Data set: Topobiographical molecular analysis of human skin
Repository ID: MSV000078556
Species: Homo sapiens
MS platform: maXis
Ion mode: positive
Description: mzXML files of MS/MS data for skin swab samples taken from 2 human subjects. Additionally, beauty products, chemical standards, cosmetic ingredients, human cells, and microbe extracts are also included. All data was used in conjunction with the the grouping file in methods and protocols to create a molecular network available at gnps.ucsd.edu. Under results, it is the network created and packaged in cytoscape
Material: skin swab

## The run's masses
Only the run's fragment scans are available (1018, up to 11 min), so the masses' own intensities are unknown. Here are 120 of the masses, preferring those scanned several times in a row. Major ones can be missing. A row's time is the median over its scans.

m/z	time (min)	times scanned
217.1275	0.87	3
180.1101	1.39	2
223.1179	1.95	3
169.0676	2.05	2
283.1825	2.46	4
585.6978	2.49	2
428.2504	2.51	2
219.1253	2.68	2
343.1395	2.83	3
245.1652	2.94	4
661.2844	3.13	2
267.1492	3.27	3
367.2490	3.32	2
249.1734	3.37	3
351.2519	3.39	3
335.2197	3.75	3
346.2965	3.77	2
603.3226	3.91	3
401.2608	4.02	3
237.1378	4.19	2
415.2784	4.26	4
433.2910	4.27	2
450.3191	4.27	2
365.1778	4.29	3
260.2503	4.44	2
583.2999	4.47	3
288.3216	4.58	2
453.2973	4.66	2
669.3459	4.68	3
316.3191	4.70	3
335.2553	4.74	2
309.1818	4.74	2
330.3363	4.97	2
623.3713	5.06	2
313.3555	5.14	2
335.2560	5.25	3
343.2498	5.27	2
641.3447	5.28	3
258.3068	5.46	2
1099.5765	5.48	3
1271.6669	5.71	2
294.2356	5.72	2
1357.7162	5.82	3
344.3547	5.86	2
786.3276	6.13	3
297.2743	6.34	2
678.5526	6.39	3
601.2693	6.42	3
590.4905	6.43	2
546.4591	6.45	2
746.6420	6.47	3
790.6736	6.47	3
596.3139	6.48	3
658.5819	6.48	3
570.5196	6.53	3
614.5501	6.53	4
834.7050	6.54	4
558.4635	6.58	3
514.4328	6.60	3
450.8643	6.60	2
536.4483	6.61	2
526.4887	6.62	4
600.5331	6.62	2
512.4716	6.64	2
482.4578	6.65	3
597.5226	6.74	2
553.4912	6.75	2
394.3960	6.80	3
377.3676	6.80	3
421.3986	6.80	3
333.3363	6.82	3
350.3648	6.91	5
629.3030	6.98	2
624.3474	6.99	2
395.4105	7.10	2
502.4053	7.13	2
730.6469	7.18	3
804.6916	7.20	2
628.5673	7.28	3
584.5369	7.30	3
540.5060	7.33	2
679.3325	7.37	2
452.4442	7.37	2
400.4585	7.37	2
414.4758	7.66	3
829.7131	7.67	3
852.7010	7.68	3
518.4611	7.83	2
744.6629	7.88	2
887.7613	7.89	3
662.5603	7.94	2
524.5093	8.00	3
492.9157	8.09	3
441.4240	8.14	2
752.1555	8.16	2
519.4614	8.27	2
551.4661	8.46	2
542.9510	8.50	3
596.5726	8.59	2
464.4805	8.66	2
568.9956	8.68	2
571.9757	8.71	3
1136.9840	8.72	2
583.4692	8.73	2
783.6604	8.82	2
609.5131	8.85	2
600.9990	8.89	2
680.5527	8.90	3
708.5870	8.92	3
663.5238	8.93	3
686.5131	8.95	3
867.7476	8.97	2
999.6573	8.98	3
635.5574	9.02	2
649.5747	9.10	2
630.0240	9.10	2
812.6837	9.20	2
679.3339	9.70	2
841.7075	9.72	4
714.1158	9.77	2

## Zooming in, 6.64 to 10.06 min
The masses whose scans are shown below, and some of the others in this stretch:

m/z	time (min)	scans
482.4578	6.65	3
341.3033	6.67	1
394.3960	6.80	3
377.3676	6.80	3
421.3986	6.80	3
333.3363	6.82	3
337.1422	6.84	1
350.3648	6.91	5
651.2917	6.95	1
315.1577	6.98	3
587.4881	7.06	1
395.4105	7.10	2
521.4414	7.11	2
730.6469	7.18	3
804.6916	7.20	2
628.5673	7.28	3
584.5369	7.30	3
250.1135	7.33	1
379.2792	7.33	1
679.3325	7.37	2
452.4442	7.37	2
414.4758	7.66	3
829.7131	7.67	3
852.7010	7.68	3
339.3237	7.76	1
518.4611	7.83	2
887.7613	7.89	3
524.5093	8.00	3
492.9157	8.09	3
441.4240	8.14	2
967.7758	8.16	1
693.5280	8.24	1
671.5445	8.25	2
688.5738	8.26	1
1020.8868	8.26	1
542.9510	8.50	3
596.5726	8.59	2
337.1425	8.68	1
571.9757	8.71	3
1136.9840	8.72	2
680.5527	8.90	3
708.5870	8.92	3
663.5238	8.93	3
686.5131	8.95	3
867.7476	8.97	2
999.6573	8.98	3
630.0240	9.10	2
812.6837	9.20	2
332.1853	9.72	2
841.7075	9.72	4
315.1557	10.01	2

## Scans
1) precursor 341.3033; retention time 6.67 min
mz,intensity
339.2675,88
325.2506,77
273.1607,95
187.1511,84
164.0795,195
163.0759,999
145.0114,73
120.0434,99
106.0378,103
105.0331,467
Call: Tentative composition C21H41O3+. Possibly formed in the source.

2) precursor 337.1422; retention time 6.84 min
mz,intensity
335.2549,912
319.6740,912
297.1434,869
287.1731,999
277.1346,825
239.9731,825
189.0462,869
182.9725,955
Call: Tentative composition C19H22NaO4+. Another ion of the same compound would help confirm this.

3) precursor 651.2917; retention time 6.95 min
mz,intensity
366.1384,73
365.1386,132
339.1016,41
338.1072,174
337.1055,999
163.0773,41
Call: Tentative composition C38H44NaO8+. Another ion of the same compound would help confirm this. Estimated probability 0.69.
Annotated peaks: 365.1386 = C22H21O5+

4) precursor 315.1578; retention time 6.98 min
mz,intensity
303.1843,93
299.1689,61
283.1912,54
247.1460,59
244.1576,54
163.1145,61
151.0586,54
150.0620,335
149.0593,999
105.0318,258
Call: Tentative composition C19H23O4+. Another ion of the same compound would help confirm this. Estimated probability 0.57.
Annotated peaks: 105.0318 = C7H5O+ | 149.0593 = C9H9O2+ loss of C10H14O2

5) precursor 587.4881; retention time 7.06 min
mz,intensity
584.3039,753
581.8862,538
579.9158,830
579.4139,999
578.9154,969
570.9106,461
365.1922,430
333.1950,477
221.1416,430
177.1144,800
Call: Tentative composition C34H67O7+. This scan alone may not settle the call.

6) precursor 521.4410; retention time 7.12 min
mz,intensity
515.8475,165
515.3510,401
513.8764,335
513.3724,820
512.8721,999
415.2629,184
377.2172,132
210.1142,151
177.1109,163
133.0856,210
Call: Tentative composition C29H61O7+.

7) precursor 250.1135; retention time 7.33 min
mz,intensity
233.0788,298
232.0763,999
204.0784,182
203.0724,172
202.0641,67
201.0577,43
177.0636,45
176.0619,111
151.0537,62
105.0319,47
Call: Likely calcium adduct ion: CaC12H20NO2+. Estimated probability 0.71.

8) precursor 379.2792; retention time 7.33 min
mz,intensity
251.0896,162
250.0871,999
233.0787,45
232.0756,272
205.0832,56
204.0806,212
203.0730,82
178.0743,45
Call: Tentative composition C21H40NaO4+. Another ion of the same compound would help confirm this. Some main peaks are unassigned, so the spectrum may be mixed.

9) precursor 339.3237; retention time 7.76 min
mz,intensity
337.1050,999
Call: Tentative composition C22H43O2+. This scan alone may not settle the call.

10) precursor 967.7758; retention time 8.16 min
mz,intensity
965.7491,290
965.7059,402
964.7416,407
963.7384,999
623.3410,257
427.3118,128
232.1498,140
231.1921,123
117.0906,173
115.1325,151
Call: Tentative composition C62H104NaO6+. Another ion of the same compound would help confirm this.

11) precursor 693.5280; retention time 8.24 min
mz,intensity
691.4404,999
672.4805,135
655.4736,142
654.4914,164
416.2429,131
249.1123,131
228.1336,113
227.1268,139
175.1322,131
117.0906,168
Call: Tentative composition C39H74NaO8+. Another ion of the same compound would help confirm this.

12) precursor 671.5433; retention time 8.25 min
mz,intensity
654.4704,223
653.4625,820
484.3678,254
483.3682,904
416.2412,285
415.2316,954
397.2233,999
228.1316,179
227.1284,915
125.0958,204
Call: Tentative composition C39H75O8+. Another ion of the same compound would help confirm this.

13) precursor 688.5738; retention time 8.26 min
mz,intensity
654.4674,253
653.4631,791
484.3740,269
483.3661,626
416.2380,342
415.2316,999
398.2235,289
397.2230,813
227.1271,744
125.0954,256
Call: Ion C39H78NO8+, likely [M+NH4]+ of C39H74O8; structure open. Some main peaks are unassigned, so the spectrum may be mixed.

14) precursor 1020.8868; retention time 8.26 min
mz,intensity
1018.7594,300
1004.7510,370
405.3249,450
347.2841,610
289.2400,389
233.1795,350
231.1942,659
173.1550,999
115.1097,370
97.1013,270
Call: Tentative composition C66H118NO6+. This scan alone may not settle the call. Estimated probability 0.72.
Annotated peaks: 97.1013 = C7H13+ | 115.1097 = C7H15O+ | 231.1942 = C13H27O3+

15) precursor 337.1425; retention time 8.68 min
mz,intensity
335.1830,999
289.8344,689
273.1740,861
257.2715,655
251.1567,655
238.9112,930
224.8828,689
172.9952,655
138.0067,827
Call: Tentative composition C19H22NaO4+. Another ion of the same compound would help confirm this.

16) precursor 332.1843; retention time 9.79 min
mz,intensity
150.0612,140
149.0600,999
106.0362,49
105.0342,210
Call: Tentative composition C19H26NO4+. This scan alone may not settle the call. Estimated probability 0.70.
Annotated peaks: 105.0342 = C7H5O+ | 149.0600 = C9H9O2+ loss of C10H17NO2

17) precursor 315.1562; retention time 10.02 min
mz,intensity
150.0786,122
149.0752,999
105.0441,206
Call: Tentative composition C19H23O4+. This scan alone may not settle the call. Some main peaks are unassigned, so the spectrum may be mixed.

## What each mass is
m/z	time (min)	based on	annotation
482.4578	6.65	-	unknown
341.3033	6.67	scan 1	tentatively C21H41O3+
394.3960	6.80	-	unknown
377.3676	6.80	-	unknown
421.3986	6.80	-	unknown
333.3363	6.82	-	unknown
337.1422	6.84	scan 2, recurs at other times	tentatively C19H22NaO4+ (perhaps background, or a peak's tail)
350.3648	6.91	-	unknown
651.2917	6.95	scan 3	tentatively C38H44NaO8+
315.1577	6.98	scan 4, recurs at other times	tentatively C19H23O4+ (perhaps background, or a peak's tail)
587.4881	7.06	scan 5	tentatively C34H67O7+
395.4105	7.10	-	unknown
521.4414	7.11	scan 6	tentatively C29H61O7+, in a PEG-type series, so probably a contaminant
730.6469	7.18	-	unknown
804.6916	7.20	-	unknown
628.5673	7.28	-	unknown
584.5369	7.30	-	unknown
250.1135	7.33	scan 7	probably a calcium adduct ion
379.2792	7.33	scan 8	tentatively C21H40NaO4+ (the spectrum may be mixed)
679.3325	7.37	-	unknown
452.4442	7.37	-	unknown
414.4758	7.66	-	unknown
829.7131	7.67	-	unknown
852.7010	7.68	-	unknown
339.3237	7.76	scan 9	tentatively C22H43O2+
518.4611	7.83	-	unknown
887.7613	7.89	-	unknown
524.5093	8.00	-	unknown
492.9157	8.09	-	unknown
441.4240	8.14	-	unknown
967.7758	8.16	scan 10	tentatively C62H104NaO6+
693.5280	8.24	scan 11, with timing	probably [M+Na]+ of the molecule that gives 688.5738 (C39H74O8)
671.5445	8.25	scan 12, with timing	probably [M+H]+ of the molecule that gives 688.5738 (C39H74O8)
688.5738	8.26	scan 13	probably C39H74O8 [M+NH4]+ (the spectrum may be mixed)
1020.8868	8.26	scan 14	tentatively C66H118NO6+
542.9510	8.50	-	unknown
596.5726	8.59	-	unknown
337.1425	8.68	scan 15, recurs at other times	tentatively C19H22NaO4+ (perhaps background, or a peak's tail)
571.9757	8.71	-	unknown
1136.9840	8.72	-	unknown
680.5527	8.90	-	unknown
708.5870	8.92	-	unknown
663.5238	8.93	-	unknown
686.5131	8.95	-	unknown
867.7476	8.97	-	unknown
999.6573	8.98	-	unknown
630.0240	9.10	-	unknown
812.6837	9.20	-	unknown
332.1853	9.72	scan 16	tentatively C19H26NO4+
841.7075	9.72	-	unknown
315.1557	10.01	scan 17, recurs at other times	tentatively C19H23O4+ (the spectrum may be mixed) (perhaps background, or a peak's tail)

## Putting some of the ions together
- At 8.26 min, 3 masses probably come from one molecule, C39H74O8: 688.5738 [M+NH4]+, 671.5445 [M+H]+ and 693.5280 [M+Na]+.